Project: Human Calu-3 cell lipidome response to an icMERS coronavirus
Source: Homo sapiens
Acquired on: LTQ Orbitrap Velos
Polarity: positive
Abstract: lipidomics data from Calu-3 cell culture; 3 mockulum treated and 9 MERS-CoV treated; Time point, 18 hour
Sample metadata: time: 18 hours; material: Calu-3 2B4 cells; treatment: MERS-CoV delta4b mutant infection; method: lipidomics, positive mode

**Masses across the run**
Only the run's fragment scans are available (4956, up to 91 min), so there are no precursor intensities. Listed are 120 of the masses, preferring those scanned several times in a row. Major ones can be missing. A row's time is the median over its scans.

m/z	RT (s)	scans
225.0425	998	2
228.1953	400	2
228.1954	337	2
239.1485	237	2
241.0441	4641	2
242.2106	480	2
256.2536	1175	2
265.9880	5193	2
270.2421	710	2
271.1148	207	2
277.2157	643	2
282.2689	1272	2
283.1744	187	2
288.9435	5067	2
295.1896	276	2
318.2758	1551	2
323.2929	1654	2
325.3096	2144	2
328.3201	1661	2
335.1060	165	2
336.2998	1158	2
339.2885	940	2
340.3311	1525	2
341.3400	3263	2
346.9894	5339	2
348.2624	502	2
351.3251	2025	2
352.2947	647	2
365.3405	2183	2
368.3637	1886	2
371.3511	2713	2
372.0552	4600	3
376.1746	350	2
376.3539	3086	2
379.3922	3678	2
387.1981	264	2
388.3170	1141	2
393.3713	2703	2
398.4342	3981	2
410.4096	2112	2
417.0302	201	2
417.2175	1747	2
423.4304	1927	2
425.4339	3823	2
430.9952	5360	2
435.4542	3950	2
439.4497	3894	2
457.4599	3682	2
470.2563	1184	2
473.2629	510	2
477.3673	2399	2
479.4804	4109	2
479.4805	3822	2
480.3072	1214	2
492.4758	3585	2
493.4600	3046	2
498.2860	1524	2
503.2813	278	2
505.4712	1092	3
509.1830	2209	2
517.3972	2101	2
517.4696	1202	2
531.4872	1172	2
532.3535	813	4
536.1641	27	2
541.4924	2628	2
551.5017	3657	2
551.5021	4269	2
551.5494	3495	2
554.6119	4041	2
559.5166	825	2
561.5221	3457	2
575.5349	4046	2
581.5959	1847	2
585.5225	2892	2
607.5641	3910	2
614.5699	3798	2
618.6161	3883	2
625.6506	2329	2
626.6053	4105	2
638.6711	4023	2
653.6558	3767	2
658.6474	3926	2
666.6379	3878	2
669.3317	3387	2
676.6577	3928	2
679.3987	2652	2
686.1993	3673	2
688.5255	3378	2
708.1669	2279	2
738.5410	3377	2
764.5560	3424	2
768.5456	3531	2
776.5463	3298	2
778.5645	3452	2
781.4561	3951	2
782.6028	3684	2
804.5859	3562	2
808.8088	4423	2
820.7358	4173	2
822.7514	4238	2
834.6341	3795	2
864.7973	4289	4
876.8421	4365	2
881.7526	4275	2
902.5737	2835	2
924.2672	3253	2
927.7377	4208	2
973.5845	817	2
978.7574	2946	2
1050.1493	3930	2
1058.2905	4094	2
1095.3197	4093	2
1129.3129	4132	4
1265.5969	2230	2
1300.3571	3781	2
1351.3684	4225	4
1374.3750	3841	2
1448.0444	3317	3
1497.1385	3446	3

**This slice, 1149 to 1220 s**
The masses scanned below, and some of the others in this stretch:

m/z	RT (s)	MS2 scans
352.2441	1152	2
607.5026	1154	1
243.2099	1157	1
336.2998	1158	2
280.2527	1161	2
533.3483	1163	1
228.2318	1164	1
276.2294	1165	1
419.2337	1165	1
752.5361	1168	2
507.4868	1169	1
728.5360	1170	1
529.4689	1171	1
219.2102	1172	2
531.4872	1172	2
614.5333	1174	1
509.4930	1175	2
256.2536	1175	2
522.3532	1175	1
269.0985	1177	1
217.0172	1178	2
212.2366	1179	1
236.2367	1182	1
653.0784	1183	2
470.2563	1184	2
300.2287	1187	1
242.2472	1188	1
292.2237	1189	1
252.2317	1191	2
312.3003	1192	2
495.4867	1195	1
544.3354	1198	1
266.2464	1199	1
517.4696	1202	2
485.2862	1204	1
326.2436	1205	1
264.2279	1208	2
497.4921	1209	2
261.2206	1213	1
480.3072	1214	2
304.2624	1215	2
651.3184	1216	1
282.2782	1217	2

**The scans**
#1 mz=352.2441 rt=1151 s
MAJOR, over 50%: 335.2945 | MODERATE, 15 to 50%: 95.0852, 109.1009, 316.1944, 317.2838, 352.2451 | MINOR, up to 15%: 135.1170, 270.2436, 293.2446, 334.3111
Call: Small ions: 135.1170 C10H15+, 109.1009 C8H13+, 95.0852 C7H11+.

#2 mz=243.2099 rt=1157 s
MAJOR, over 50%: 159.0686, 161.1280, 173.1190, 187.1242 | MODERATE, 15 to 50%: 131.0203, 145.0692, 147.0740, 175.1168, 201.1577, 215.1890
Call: The ion is C18H27+. This scan alone may not settle the call. Much of the strong signal is not assigned to this ion.

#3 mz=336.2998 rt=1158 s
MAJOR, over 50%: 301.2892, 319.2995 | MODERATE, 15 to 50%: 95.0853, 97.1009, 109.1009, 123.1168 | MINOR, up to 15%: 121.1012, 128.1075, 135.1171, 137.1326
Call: Ion C20H38N3O+, likely [M+H]+ of C20H37N3O; structure open. This scan alone may not settle the call. Estimated probability 0.75.
Peak assignments:
m/z 95.0853 C7H11+
m/z 97.1009 C7H13+
m/z 109.1009 C8H13+
m/z 121.1012 C9H13+
m/z 123.1168 C9H15+
m/z 128.1075 C7H14NO+
m/z 135.1171 C10H15+
m/z 137.1326 C10H17+
m/z 319.2995 C20H37N3+•

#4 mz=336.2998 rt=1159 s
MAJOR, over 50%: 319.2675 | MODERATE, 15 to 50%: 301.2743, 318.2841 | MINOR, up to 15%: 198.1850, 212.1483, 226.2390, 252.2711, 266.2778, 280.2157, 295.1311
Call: Tentative composition C20H38N3O+. This scan alone may not settle the call. Much of the strong signal is not assigned to this ion.

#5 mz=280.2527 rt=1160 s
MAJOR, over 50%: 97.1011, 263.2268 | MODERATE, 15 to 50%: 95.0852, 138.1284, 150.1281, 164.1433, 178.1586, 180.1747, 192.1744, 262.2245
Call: Neutral losses: NH3 to 263.2268.

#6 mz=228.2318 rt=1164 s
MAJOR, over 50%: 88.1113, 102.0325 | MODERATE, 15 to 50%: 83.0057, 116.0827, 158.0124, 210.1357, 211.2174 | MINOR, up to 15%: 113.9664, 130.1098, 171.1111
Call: Tentative composition C14H30NO+.

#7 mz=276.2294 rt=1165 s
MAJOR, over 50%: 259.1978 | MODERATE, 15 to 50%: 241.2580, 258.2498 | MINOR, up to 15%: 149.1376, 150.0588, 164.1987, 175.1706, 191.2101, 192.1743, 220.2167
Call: The ion is C16H31NNaO+. Another ion of the same compound would help confirm this. Much of the strong signal is not assigned to this ion.

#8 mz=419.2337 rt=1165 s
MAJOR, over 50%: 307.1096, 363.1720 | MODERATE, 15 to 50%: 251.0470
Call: [M+H]+ of C24H35O4P; a weak lead is CC(C)(C)c1ccc(OP(=O)(O)Oc2ccccc2C(C)(C)C)c(C(C)(C)C)c1 or something close to it. Estimated probability 0.50. Class: Organic phosphoric acids and derivatives.
Peak assignments:
m/z 251.0470 C12H12O4P+
m/z 307.1096 C16H20O4P+
m/z 363.1720 C20H28O4P+
Chance of each structure for C24H35O4P [M+H]+:
CC(C)(C)c1ccc(OP(=O)(O)Oc2ccccc2C(C)(C)C)c(C(C)(C)C)c1: 0.13
CC(C)(C)c1ccc(OP(=O)(O)Oc2ccc(C(C)(C)C)cc2C(C)(C)C)cc1 (in silico): 0.05
something else: 0.82

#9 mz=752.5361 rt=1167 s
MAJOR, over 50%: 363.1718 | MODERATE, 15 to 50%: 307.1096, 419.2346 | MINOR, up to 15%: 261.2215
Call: Ranked ion formulas (unconfirmed): C46H75NO5P+, score 0.13.

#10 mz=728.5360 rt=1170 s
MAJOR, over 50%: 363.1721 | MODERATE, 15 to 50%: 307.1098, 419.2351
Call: Ranked ion formulas (unconfirmed): C44H75NO5P+, score 0.30.

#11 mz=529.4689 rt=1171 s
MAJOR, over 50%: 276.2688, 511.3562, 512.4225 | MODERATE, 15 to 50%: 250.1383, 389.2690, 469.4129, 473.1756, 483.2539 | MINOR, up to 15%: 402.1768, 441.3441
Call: Tentative composition C32H62N2NaO2+. Another ion of the same compound would help confirm this. Much of the strong signal is not assigned to this ion.

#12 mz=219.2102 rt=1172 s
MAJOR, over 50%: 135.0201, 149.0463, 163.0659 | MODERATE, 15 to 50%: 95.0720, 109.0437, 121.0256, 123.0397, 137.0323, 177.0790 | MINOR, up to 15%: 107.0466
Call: The ion is C16H27+. This scan alone may not settle the call. Much of the strong signal is not assigned to this ion.

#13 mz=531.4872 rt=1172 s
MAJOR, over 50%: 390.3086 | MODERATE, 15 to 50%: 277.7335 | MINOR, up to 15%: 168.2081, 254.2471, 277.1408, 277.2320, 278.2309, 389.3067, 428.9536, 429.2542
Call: Tentative composition C34H63N2O2+. This scan alone may not settle the call. Much of the strong signal is not assigned to this ion.

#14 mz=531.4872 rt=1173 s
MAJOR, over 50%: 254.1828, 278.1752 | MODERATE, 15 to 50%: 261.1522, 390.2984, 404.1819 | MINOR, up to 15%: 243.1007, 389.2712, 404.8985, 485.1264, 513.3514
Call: Tentative composition C34H63N2O2+. This scan alone may not settle the call. Much of the strong signal is not assigned to this ion.

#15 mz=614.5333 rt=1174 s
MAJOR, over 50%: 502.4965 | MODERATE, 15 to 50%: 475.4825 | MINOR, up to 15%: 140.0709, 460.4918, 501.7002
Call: Tentative composition C36H72NO6+. This scan alone may not settle the call. Estimated probability 0.70.
Peak assignments:
m/z 502.4965 C34H64NO+

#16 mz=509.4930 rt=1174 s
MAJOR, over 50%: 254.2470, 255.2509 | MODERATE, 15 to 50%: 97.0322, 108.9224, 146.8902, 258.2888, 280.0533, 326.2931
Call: Tentative composition C32H63N2O2+. The selected precursor is its M+2 isotope peak.

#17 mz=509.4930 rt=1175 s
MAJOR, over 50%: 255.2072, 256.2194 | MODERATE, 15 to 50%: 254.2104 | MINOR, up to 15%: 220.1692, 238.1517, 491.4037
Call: Tentative composition C32H63N2O2+. The selected precursor is its M+2 isotope peak. Estimated probability 0.57.

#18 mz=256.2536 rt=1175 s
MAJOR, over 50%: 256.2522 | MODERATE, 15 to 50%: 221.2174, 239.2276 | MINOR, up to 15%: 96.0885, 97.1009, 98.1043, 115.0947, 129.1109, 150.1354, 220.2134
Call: Neutral losses: NH3 to 239.2276, H2O + NH3 to 221.2174.

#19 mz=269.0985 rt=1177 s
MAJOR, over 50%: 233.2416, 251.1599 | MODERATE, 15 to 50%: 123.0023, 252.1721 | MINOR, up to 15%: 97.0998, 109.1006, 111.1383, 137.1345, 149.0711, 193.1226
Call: Tentative composition C17H17OS+. This scan alone may not settle the call. Much of the strong signal is not assigned to this ion.

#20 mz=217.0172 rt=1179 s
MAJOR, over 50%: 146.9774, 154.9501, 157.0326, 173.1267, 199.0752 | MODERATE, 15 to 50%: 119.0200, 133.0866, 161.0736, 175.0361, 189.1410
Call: Not annotated.

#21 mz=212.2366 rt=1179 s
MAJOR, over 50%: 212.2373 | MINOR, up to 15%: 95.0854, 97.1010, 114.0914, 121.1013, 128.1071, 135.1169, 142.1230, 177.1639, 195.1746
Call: Small ions: 97.1010 C7H13+.

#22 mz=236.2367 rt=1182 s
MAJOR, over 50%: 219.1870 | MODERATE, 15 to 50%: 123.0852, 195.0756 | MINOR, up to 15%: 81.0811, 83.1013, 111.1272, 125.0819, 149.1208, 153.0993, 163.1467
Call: Tentative composition C16H30N+. This scan alone may not settle the call. Much of the strong signal is not assigned to this ion.

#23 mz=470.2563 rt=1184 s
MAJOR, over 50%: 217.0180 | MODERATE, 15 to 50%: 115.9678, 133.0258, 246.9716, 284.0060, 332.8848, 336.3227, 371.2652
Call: Tentatively Sisomicin, CNC1C(O)C(OC2C(N)CC(N)C(OC3OC(CN)=CCC3N)C2O)OCC1(C)O (C19H37N5O7, [M+Na]+). Estimated probability 0.56.
Peak assignments:
m/z 133.0258 C6H6NaO2+
m/z 371.2652 C18H35N4O4+

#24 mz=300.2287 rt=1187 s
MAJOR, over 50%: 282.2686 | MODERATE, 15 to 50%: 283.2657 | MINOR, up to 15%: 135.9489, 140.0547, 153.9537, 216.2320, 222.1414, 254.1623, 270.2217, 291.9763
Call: The ion is C18H31NNaO+. Another ion of the same compound would help confirm this. Much of the strong signal is not assigned to this ion.

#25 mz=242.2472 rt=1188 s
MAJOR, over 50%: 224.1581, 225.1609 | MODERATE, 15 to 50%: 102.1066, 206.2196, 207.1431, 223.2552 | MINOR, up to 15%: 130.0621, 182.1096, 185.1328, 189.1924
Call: Tentative composition C15H32NO+. This scan alone may not settle the call. Much of the strong signal is not assigned to this ion.

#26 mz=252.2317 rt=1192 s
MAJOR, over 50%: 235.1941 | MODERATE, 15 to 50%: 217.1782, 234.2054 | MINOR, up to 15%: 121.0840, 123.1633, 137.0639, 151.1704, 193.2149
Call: The ion is C16H30NO+. This scan alone may not settle the call.

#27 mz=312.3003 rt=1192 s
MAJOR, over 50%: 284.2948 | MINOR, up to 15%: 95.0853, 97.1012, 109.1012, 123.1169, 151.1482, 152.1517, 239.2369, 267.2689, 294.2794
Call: Ranked ion formulas (unconfirmed): C18H38N3O+, score 0.43. Small ions: 151.1482 C11H19+, 123.1169 C9H15+, 109.1012 C8H13+, 97.1012 C7H13+, 95.0853 C7H11+.

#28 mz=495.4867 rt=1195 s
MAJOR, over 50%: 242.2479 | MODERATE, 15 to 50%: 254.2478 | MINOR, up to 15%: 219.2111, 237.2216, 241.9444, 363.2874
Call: Tentative composition C31H63N2O2+. Estimated probability 0.80.
Peak assignments:
m/z 219.2111 C16H27+
m/z 237.2216 C16H29O+
m/z 242.2479 C15H32NO+
m/z 254.2478 C16H32NO+
Chance of each structure for C31H62N2O2 [M+H]+:
N-[(pentadecanoylamino)methyl]pentadecanamide, CCCCCCCCCCCCCCC(=O)NCNC(=O)CCCCCCCCCCCCCC: 0.24
something else: 0.76

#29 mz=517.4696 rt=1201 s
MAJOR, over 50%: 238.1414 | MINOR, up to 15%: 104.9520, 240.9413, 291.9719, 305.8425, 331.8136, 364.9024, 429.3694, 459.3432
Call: Tentative composition C31H62N2NaO2+. Another ion of the same compound would help confirm this.

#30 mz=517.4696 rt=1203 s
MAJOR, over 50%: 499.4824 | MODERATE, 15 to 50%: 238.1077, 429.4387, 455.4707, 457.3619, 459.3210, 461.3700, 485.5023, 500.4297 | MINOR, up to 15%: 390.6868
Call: Tentative composition C31H62N2NaO2+. Another ion of the same compound would help confirm this.

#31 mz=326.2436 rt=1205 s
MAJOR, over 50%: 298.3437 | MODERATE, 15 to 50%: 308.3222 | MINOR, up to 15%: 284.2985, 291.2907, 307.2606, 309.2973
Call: The ion is C20H33NNaO+. Another ion of the same compound would help confirm this. Much of the strong signal is not assigned to this ion.

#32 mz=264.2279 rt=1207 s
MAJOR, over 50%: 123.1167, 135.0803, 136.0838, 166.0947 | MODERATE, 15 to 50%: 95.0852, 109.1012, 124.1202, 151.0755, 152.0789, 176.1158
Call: No confident match or formula.

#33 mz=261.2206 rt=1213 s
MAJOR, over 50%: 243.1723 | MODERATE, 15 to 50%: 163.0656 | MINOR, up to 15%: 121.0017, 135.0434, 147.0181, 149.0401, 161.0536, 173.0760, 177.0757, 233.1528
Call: Tentative composition C18H29O+. This scan alone may not settle the call. Much of the strong signal is not assigned to this ion.

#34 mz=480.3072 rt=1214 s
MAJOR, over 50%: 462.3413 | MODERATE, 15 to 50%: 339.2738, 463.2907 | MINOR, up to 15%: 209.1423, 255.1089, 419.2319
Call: The ion is C23H47NO7P+. This scan alone may not settle the call. Much of the strong signal is not assigned to this ion.

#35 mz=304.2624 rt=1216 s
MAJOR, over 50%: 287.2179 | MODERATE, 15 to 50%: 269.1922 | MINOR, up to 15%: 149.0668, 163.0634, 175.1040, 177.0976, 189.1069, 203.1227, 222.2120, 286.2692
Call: Tentative composition C20H34NO+. Much of the strong signal is not assigned to this ion.

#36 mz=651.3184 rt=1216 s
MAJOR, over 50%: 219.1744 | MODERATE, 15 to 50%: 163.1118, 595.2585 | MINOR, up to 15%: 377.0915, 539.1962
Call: Ranked ion formulas (unconfirmed): C30H51O15+, score 0.31; C28H52NaO15+, score 0.25. Neutral losses: C4H8 to 595.2585. Small ions: 163.1118 C11H15O+.

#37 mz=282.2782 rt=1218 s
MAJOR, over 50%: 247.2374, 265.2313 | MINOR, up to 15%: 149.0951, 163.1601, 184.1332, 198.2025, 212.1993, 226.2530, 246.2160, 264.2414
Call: Tentative composition C18H36NO+. Much of the strong signal is not assigned to this ion.

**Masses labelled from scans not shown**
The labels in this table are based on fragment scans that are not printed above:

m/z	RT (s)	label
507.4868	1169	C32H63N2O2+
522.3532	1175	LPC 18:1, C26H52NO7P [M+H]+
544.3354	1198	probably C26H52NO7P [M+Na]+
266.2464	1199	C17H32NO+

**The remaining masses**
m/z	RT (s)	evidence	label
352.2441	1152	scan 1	unassigned
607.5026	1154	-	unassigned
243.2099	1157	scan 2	probably C18H27+ (the spectrum may be mixed)
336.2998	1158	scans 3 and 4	probably C20H37N3O [M+H]+
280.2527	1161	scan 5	unassigned
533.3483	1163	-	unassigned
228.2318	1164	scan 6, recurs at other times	tentatively C14H30NO+ (perhaps background, or a peak's tail)
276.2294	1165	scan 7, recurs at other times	probably C16H31NNaO+ (the spectrum may be mixed) (perhaps background, or a peak's tail)
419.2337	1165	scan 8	tentatively CC(C)(C)c1ccc(OP(=O)(O)Oc2ccccc2C(C)(C)C)c(C(C)(C)C)c1 or an isomer, C24H35O4P [M+H]+, usually a lab contaminant
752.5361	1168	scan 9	unassigned
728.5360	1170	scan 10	unassigned
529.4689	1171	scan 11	tentatively C32H62N2NaO2+ (the spectrum may be mixed)
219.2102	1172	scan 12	probably C16H27+ (the spectrum may be mixed)
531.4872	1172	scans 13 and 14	tentatively C34H63N2O2+ (the spectrum may be mixed)
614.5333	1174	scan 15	tentatively C36H72NO6+
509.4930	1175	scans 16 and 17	perhaps an isotope peak of C32H63N2O2+
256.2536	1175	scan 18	unassigned
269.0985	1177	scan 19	tentatively C17H17OS+ (the spectrum may be mixed)
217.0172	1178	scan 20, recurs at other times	unassigned (perhaps background, or a peak's tail)
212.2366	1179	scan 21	unassigned
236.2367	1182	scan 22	tentatively C16H30N+ (the spectrum may be mixed)
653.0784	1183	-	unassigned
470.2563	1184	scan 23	tentatively Sisomicin, C19H37N5O7 [M+Na]+
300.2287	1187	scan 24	probably C18H31NNaO+ (the spectrum may be mixed)
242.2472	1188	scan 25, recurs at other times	tentatively C15H32NO+ (the spectrum may be mixed) (perhaps background, or a peak's tail)
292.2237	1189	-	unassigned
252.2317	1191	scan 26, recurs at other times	probably C16H30NO+ (perhaps background, or a peak's tail)
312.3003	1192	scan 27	unassigned
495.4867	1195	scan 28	tentatively C31H63N2O2+
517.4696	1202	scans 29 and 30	tentatively C31H62N2NaO2+
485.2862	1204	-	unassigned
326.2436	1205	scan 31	probably C20H33NNaO+ (the spectrum may be mixed)
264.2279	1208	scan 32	unassigned
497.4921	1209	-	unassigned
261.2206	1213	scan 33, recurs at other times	tentatively C18H29O+ (the spectrum may be mixed) (perhaps background, or a peak's tail)
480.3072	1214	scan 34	probably C23H47NO7P+ (the spectrum may be mixed)
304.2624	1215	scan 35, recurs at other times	tentatively C20H34NO+ (the spectrum may be mixed) (perhaps background, or a peak's tail)
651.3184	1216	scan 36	unassigned
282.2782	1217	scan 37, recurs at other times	tentatively C18H36NO+ (the spectrum may be mixed) (perhaps background, or a peak's tail)